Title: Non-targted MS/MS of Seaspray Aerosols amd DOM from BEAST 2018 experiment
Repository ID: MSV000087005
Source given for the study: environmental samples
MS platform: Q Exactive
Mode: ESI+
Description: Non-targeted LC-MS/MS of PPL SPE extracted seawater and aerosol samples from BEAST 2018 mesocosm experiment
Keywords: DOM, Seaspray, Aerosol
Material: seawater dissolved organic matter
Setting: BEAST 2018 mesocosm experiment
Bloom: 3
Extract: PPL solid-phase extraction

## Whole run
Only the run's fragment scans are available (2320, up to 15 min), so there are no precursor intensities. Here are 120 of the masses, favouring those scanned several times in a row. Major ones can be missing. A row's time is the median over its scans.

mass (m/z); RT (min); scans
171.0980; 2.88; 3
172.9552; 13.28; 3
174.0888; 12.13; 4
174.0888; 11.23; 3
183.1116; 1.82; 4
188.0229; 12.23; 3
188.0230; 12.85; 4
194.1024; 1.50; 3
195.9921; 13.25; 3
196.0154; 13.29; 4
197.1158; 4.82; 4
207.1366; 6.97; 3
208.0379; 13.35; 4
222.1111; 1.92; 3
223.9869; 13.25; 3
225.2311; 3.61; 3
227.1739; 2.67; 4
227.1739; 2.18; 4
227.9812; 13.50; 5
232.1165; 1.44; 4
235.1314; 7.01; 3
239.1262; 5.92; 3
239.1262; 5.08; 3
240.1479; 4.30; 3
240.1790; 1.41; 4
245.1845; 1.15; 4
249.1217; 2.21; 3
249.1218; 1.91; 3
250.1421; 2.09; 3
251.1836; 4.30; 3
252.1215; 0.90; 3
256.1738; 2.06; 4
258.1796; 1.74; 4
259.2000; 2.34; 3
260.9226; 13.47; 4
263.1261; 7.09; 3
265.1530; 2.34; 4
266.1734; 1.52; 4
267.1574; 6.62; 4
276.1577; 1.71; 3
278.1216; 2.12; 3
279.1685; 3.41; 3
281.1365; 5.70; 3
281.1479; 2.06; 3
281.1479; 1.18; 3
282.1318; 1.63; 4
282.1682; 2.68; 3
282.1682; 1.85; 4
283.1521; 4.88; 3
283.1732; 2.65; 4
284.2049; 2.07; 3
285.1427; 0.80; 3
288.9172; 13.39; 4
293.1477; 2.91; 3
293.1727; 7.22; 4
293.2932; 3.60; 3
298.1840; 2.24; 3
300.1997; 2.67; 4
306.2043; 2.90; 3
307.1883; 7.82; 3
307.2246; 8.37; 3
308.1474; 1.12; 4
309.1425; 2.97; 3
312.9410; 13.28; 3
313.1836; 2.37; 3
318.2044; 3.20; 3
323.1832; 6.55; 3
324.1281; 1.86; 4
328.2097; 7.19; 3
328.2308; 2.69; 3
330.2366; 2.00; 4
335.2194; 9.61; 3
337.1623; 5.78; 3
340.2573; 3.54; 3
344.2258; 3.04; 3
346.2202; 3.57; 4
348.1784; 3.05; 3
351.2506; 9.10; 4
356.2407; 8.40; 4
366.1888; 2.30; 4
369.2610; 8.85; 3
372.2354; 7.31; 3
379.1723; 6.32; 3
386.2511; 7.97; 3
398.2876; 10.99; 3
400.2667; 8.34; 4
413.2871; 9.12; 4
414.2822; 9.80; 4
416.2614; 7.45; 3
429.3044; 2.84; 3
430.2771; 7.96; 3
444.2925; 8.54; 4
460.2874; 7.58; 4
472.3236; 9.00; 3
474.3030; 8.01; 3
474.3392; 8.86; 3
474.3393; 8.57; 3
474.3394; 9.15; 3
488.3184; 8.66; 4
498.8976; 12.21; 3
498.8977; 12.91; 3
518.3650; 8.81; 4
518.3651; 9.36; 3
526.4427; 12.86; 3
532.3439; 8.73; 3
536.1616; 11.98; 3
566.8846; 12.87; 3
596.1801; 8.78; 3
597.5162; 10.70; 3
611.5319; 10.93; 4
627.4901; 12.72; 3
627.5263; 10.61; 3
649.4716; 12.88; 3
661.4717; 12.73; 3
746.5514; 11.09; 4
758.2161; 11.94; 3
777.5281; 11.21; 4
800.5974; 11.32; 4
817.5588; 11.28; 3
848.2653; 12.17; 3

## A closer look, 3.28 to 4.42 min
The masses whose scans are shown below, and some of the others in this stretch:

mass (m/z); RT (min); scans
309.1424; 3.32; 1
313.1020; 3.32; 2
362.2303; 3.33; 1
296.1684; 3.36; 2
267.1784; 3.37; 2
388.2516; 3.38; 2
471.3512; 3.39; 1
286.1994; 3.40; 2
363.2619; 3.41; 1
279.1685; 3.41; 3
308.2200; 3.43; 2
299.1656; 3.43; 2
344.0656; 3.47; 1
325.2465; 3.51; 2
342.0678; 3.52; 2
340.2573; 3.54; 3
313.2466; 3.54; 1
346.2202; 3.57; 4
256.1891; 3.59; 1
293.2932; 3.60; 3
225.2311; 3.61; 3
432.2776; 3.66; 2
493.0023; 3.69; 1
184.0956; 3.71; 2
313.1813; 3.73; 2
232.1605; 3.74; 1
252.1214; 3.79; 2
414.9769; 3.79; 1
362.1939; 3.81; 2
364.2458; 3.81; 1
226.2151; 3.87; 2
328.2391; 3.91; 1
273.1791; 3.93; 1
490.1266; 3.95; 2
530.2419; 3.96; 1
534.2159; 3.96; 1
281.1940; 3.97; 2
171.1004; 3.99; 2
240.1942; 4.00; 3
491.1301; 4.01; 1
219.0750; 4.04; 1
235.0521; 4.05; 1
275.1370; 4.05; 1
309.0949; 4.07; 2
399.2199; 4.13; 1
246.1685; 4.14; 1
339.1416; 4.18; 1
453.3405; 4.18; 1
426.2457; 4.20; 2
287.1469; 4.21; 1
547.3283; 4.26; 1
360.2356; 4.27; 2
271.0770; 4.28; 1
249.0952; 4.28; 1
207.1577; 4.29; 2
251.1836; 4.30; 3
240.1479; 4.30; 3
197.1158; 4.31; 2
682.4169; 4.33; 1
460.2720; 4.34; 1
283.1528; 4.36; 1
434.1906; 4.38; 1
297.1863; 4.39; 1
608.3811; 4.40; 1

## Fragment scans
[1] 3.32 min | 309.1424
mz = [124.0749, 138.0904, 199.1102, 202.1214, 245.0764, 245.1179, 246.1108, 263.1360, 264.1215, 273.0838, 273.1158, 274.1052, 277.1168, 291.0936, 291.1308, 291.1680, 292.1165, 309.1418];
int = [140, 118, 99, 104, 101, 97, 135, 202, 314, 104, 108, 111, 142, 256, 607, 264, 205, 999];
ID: Ion formula C15H21N2O5+; adduct and structure open. Confidence 0.95.
Assigned peaks: 124.0749 C7H10NO+; 138.0904 C8H12NO+; 199.1102 C14H15O+; 202.1214 C13H16NO+; 246.1108 C14H16NO3+ loss of CH5NO2; 264.1215 C14H18NO4+ loss of CH3NO; 274.1052 C15H16NO4+ loss of H2O + NH3; 277.1168 C14H17N2O4+ loss of CH4O; 292.1165 C15H18NO5+ loss of NH3; 309.1418 C15H21N2O5+ precursor

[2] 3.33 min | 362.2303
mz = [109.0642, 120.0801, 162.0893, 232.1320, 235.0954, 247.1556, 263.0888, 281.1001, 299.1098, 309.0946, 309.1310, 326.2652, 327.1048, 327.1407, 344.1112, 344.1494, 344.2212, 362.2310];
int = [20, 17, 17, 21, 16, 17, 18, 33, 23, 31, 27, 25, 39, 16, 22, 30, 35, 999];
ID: Ion formula probably C21H32NO4+.

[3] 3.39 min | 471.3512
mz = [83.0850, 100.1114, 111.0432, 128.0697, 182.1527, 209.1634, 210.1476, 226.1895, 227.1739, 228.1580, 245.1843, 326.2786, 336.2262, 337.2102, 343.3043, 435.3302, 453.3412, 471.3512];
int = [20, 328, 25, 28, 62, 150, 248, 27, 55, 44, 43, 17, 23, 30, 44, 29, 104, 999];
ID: Tentatively NCCCCCCNC(=O)CCCCC(=O)NCCCCCCNC(=O)CCCCC(=O)O or a related isomer (C24H46N4O5, [M+H]+). Confidence 0.52.
Candidates for C24H46N4O5 [M+H]+, with the chance of each: NCCCCCCNC(=O)CCCCC(=O)NCCCCCCNC(=O)CCCCC(=O)O, p=0.40; none of these, p=0.60
Assigned peaks: 83.0850 C6H11+; 100.1114 C6H14N+; 111.0432 C6H7O2+; 128.0697 C6H10NO2+; 182.1527 C11H20NO+; 209.1634 C12H21N2O+; 210.1476 C12H20NO2+; 226.1895 C12H24N3O+; 227.1739 C12H23N2O2+; 228.1580 C12H22NO3+; 245.1843 C12H25N2O3+; 326.2786 C18H36N3O2+; 343.3043 C18H39N4O2+; 435.3302 C24H43N4O3+ loss of 2 H2O; 453.3412 C24H45N4O4+ loss of H2O; 471.3512 C24H47N4O5+ precursor

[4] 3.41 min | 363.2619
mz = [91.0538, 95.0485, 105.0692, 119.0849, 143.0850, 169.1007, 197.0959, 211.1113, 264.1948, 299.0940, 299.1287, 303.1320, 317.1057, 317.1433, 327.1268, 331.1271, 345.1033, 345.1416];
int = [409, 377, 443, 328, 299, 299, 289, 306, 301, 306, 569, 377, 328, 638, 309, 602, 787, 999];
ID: Small ions: 143.0850 C11H11+, 119.0849 C9H11+, 105.0692 C8H9+, 95.0485 C6H7O+, 91.0538 C7H7+. Possible markers: 91.0538 (benzyl or tropylium). No formula scored well. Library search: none.

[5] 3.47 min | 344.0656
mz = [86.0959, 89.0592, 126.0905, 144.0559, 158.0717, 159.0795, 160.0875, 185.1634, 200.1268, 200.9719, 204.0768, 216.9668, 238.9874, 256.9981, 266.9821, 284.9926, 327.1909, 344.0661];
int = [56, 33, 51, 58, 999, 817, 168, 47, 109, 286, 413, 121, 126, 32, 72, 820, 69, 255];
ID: Reads as calcium adduct ion (CaC9H22NO8S+). Confidence 0.66.

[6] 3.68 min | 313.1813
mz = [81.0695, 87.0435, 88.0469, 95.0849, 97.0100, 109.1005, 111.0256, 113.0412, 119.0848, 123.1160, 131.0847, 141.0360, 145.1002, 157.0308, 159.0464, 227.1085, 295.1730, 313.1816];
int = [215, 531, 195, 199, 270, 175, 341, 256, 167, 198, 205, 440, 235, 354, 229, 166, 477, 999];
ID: Small ions: 123.1160 C9H15+, 119.0848 C9H11+, 109.1005 C8H13+, 95.0849 C7H11+, 87.0435 C4H7O2+, 81.0695 C6H9+. No formula scored well. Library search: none.

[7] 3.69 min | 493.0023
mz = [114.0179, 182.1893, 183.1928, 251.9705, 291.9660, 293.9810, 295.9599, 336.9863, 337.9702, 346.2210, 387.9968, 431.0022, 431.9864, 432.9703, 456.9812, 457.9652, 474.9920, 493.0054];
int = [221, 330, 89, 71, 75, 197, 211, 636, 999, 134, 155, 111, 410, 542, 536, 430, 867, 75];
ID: Losses from the precursor: H2O to 474.9920, H2O + NH3 to 457.9652, 2 H2O to 456.9812. Small ions: 114.0179 C4H4NO3+. No formula scored well. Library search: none.

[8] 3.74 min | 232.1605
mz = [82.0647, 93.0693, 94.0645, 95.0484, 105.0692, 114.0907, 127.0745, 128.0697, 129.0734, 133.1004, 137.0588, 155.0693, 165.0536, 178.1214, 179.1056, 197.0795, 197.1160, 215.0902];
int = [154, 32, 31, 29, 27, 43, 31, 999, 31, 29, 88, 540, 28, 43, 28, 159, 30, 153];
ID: No formula scored well. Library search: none.

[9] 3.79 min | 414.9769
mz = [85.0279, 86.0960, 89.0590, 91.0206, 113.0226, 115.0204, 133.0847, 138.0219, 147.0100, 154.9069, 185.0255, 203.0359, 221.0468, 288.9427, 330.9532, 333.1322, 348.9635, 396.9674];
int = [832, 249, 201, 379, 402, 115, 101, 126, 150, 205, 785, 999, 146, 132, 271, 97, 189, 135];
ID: Losses from the precursor: H2O to 396.9674. Small ions: 133.0847 C6H13O3+, 113.0226 C5H5O3+, 89.0590 C4H9O2+, 86.0960 C5H12N+, 85.0279 C4H5O2+. Possible markers: 89.0590 (polyethylene glycol unit), 86.0960 (leucine or isoleucine immonium). No formula scored well. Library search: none.

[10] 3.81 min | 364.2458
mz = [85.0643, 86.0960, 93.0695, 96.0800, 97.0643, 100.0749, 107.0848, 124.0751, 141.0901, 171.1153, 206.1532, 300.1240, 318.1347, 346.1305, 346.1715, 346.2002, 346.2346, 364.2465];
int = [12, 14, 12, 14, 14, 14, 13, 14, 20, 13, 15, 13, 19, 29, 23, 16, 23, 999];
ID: Ion formula probably C21H34NO4+. Confidence 0.81.
Assigned peaks: 85.0643 C5H9O+; 86.0960 C5H12N+; 93.0695 C7H9+; 96.0800 C6H10N+; 97.0643 C6H9O+; 100.0749 C5H10NO+; 107.0848 C8H11+; 124.0751 C7H10NO+; 141.0901 C8H13O2+; 171.1153 C13H15+; 206.1532 C13H20NO+; 346.2346 C21H32NO3+ loss of H2O; 364.2465 C21H34NO4+ precursor

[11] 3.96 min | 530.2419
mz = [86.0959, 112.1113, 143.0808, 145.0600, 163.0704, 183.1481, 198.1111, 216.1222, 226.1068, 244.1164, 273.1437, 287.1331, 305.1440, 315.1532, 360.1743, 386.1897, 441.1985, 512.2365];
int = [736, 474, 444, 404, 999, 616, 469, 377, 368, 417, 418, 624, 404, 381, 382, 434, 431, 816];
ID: Small ions: 145.0600 C5H9N2O3+, 143.0808 C6H11N2O2+, 112.1113 C7H14N+, 86.0959 C5H12N+. Possible markers: 86.0959 (leucine or isoleucine immonium). No formula scored well. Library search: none.

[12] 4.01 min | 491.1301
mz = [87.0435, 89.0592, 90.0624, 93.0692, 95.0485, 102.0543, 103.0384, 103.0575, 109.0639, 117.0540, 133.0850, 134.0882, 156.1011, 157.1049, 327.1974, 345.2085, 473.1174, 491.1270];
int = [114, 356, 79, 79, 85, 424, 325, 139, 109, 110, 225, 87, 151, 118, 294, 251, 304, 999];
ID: Small ions: 156.1011 C8H14NO2+, 133.0850 C6H13O3+, 117.0540 C5H9O3+, 109.0639 C7H9O+, 103.0384 C4H7O3+, 102.0543 C4H8NO2+, 95.0485 C6H7O+, 93.0692 C7H9+, 89.0592 C4H9O2+, 87.0435 C4H7O2+. Possible markers: 133.0850 (polyethylene glycol unit), 89.0592 (polyethylene glycol unit). No formula scored well. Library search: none.

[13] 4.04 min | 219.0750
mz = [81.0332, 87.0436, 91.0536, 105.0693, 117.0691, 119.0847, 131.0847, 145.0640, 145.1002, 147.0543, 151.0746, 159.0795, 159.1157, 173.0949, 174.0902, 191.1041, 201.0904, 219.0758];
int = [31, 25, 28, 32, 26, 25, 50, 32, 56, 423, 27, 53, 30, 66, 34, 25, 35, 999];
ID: Tentatively O=C(O)CCn1cnc2ccccc2c1=O or a related isomer (C11H10N2O3, [M+H]+). Confidence 0.53.
Candidates for C11H10N2O3 [M+H]+, with the chance of each: O=C(O)CCn1cnc2ccccc2c1=O, p=0.14; 2-(4-oxoquinazolin-3(4H)-yl)propanoic acid, CC(C(=O)O)n1cnc2ccccc2c1=O, p=0.03; none of these, p=0.83
Assigned peaks: 81.0332 C5H5O+; 87.0436 C4H7O2+; 91.0536 C7H7+; 105.0693 C8H9+; 117.0691 C9H9+; 119.0847 C9H11+ loss of C2N2O3; 131.0847 C10H11+ loss of CN2O3; 145.0640 C10H9O+ loss of CH2N2O2; 147.0543 C8H7N2O+ loss of C3H4O2; 151.0746 C9H11O2+ loss of C2N2O; 219.0758 C11H11N2O3+ precursor

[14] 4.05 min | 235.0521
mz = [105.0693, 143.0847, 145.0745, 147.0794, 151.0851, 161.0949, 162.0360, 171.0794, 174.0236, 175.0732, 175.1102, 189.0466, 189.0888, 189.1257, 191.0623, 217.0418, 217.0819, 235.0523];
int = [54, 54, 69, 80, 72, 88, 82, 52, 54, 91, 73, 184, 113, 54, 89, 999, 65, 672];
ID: Likely formula C11H10N2O2S ([M+H]+, ion C11H11N2O2S+). Confidence 0.85.
Assigned peaks: 105.0693 C8H9+; 143.0847 C11H11+ loss of N2O2S; 145.0745 C9H9N2+ loss of C2H2O2S; 147.0794 C10H11O+ loss of CN2OS; 162.0360 C9H8NS+ loss of C2H3NO2; 189.0466 C10H9N2S+ loss of CH2O2; 191.0623 C10H11N2S+ loss of CO2; 217.0418 C11H9N2OS+ loss of H2O; 235.0523 C11H11N2O2S+ precursor

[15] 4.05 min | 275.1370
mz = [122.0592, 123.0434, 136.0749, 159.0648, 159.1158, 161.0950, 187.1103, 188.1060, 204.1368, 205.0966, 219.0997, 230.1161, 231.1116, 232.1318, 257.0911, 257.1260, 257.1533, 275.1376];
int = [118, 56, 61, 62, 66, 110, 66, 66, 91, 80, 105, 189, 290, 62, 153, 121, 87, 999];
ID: Ion formula probably C15H19N2O3+. Confidence 0.75.
Assigned peaks: 122.0592 C7H8NO+; 123.0434 C7H7O2+; 136.0749 C8H10NO+; 159.1158 C12H15+; 161.0950 C11H13O+; 187.1103 C13H15O+ loss of C2H4N2O2; 188.1060 C12H14NO+ loss of C3H5NO2; 204.1368 C13H18NO+ loss of C2HNO2; 205.0966 C11H13N2O2+ loss of C4H6O; 219.0997 C13H15O3+ loss of C2H4N2; 230.1161 C14H16NO2+ loss of CH3NO; 231.1116 C13H15N2O2+ loss of C2H4O; 232.1318 C14H18NO2+ loss of HNCO; 257.1260 C15H17N2O2+ loss of H2O; 275.1376 C15H19N2O3+ precursor

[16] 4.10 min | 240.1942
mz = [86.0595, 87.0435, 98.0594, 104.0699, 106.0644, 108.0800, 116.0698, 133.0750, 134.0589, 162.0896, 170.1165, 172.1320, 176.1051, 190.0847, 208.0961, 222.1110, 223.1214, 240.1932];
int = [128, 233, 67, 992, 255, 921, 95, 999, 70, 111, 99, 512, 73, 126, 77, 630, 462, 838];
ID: Likely formula C14H25NO2 ([M+H]+, ion C14H26NO2+). This scan alone may not settle the call. Confidence 0.86.
Candidates for C14H25NO2 [M+H]+, with the chance of each: CC(C)=CCN(CC=C(C)C)CCCC(=O)O (in silico), p=0.10; none of these, p=0.90
Assigned peaks: 86.0595 C4H8NO+; 87.0435 C4H7O2+; 98.0594 C5H8NO+; 104.0699 C4H10NO2+; 106.0644 C7H8N+; 108.0800 C7H10N+; 116.0698 C5H10NO2+; 170.1165 C9H16NO2+ loss of C5H10; 172.1320 C9H18NO2+ loss of C5H8; 240.1932 C14H26NO2+ precursor

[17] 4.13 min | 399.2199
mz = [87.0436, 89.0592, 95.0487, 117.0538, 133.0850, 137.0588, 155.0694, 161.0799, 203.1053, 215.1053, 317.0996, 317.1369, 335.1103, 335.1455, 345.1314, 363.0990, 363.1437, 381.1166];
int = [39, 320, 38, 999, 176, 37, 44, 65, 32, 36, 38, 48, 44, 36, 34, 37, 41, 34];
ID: Tentatively COC(=O)COCCOCCOCCOCCOCCOCCOCCO or a related isomer (C17H34O10, [M+H]+). Confidence 0.51.
Candidates for C17H34O10 [M+H]+, with the chance of each: COC(=O)COCCOCCOCCOCCOCCOCCOCCO, p=0.35; O=C(O)CCOCCOCCOCCOCCOCCOCCOCCO, p=0.05; none of these, p=0.60
Assigned peaks: 89.0592 C4H9O2+; 117.0538 C5H9O3+; 133.0850 C6H13O3+; 155.0694 C8H11O3+; 161.0799 C7H13O4+

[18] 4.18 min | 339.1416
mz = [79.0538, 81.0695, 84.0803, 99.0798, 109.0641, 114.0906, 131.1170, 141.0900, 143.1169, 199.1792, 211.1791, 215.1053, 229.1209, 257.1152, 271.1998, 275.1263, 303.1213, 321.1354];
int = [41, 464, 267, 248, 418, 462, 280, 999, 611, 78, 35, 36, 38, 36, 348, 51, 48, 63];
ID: Small ions: 143.1169 C7H15N2O+, 141.0900 C8H13O2+, 131.1170 C6H15N2O+, 114.0906 C6H12NO+, 109.0641 C7H9O+, 99.0798 C6H11O+, 84.0803 C5H10N+, 81.0695 C6H9+. Possible markers: 84.0803 (lysine or pipecolate immonium). No formula scored well. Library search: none.

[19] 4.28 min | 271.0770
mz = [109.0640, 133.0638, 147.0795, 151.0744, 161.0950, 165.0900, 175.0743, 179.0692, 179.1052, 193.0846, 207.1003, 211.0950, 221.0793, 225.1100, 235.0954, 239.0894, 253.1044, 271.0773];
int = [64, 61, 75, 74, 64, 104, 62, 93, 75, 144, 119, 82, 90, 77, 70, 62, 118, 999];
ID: Ion formula C10H16NaO7+; adduct and structure open. This ion alone may not settle the call.

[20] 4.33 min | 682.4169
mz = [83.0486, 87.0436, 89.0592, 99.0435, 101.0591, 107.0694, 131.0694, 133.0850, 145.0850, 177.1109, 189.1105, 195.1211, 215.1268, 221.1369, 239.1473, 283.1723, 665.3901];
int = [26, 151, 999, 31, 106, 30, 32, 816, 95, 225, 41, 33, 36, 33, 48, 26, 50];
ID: Likely formula C29H60O16 ([M+NH4]+, ion C29H64NO16+). Confidence 0.79.
Candidates for C29H60O16 [M+NH4]+, with the chance of each: OCCOCCOCCOCCOCCOCCOCCOCC(O)COCCOCCOCCOCCOCCOCCO (in silico), p=0.09; COC(O)COCCOCCOCCOCCOCCOCCOCCOCCOCCOCCOCCOCCOCCO, p=0.05; OCCOCCOCCOCCOCCOCCOCC(O)CC(O)COCCOCCOCCOCCOCCOCCO (in silico), p=0.03; none of these, p=0.83
Assigned peaks: 87.0436 C4H7O2+; 89.0592 C4H9O2+; 101.0591 C5H9O2+; 133.0850 C6H13O3+; 145.0850 C7H13O3+; 177.1109 C8H17O4+; 189.1105 C9H17O4+; 239.1473 C10H23O6+; 665.3901 C29H61O16+ loss of NH3

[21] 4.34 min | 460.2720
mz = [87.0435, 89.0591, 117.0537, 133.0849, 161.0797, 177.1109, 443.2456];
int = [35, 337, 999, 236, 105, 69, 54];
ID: Likely COC(=O)COCCOCCOCCOCCOCCOCCOCCOCCO (C19H38O11, [M+NH4]+). Confidence 0.74. Class: Carboxylic acids and derivatives.
Candidates for C19H38O11 [M+NH4]+, with the chance of each: COC(=O)COCCOCCOCCOCCOCCOCCOCCOCCO, p=0.74; O=C(O)CCOCCOCCOCCOCCOCCOCCOCCOCCO, p=0.05; none of these, p=0.21
Assigned peaks: 89.0591 C4H9O2+ from *CCOCCO; 117.0537 C5H9O3+; 133.0849 C6H13O3+ from *CCOCCOCCO; 161.0797 C7H13O4+; 177.1109 C8H17O4+ from *CCOCCOCCOCCO; 443.2456 C19H39O11+ loss of NH3

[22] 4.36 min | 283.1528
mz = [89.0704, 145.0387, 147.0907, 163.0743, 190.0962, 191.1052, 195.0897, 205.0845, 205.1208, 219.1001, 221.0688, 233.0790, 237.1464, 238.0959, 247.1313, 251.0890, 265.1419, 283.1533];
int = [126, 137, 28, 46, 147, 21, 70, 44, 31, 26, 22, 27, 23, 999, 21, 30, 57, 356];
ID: Reads as calcium adduct ion (CaC10H26N3O2Na+). Confidence 0.61.

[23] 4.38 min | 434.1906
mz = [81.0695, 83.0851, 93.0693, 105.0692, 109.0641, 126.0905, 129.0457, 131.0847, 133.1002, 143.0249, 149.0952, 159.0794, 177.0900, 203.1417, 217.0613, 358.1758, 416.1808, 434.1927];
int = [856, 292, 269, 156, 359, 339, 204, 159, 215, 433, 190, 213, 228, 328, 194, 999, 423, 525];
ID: Losses from the precursor: H2O to 416.1808. Candidate ion formulas, none certain: C19H33NO8P+ 0.85. Top candidate: [M+H]+ of C19H32NO8P. Under C19H33NO8P+: fragment formulas: 416.1808 C19H31NO7P+, 358.1758 C17H29NO5P+, 217.0613 C9H14O4P+, 203.1417 C14H19O+, 177.0900 C11H13O2+, 159.0794 C11H11O+, 149.0952 C10H13O+, 133.1002 C10H13+, 131.0847 C10H11+, 126.0905 C7H12NO+, 109.0641 C7H9O+, 105.0692 C8H9+, 93.0693 C7H9+, 83.0851 C6H11+, 81.0695 C6H9+. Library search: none.

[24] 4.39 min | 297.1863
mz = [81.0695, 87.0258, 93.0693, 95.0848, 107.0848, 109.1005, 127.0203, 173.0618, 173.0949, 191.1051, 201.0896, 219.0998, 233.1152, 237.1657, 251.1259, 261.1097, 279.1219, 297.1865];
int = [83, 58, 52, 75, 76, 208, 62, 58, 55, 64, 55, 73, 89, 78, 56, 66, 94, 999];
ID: Losses from the precursor: C2H4O2 to 237.1657. Small ions: 109.1005 C8H13+, 107.0848 C8H11+, 95.0848 C7H11+, 93.0693 C7H9+, 81.0695 C6H9+. No formula scored well. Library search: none.

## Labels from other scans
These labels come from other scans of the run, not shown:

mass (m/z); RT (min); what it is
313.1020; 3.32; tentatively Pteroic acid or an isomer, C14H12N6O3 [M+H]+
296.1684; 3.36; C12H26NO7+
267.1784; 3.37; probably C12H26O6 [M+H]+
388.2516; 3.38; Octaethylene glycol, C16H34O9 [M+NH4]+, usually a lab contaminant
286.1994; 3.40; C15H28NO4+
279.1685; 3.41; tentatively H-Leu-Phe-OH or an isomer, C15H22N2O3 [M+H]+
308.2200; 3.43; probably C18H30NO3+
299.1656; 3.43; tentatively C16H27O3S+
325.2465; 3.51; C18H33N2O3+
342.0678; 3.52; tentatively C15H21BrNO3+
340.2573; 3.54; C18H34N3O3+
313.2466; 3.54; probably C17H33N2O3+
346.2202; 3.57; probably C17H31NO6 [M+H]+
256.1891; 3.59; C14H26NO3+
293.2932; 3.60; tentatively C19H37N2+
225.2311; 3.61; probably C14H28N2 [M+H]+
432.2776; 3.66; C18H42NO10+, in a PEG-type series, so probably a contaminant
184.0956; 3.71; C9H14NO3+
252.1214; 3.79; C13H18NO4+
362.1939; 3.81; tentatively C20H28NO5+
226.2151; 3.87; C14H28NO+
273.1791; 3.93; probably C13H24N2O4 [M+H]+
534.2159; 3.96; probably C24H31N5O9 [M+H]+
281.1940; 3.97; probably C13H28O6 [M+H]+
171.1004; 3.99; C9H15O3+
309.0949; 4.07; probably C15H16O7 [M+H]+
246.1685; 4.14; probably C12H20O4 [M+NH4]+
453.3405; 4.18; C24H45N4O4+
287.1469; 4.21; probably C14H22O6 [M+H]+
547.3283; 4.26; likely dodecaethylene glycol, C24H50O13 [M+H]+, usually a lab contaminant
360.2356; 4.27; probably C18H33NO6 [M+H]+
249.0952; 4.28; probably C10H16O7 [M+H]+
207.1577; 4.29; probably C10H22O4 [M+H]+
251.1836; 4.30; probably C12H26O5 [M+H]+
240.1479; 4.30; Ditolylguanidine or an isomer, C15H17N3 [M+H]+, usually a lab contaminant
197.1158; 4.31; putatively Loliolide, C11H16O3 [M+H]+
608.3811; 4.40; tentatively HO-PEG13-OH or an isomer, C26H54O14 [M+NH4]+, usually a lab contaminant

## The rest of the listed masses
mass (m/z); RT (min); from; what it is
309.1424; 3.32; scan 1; C15H21N2O5+
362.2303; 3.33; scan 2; tentatively C21H32NO4+
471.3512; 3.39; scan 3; tentatively NCCCCCCNC(=O)CCCCC(=O)NCCCCCCNC(=O)CCCCC(=O)O or an isomer, C24H46N4O5 [M+H]+, usually a lab contaminant
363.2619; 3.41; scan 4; no label
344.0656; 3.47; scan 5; probably a calcium adduct ion
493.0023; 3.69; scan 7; no label
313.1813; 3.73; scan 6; no label
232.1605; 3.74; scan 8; no label
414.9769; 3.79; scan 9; no label
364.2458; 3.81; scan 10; tentatively C21H34NO4+
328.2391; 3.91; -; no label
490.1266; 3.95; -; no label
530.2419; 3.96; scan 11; no label
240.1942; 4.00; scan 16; probably C14H25NO2 [M+H]+
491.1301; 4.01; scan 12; no label
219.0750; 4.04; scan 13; tentatively O=C(O)CCn1cnc2ccccc2c1=O or an isomer, C11H10N2O3 [M+H]+
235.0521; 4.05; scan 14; probably C11H10N2O2S [M+H]+
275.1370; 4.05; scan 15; tentatively C15H19N2O3+
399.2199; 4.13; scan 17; tentatively COC(=O)COCCOCCOCCOCCOCCOCCOCCO or an isomer, C17H34O10 [M+H]+, usually a lab contaminant
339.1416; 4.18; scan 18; no label
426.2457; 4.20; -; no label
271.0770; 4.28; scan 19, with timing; probably [M+Na]+ of the molecule that gives 249.0952 (C10H16O7)
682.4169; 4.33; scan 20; probably C29H60O16 [M+NH4]+, in a PEG-type series, so probably a contaminant
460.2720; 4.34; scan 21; likely COC(=O)COCCOCCOCCOCCOCCOCCOCCOCCO, C19H38O11 [M+NH4]+, usually a lab contaminant
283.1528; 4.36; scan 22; probably a calcium adduct ion
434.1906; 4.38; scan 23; no label
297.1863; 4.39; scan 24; no label

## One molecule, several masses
- At 4.28 min, 2 masses probably come from one molecule, C10H16O7: 249.0952 [M+H]+ and 271.0770 [M+Na]+.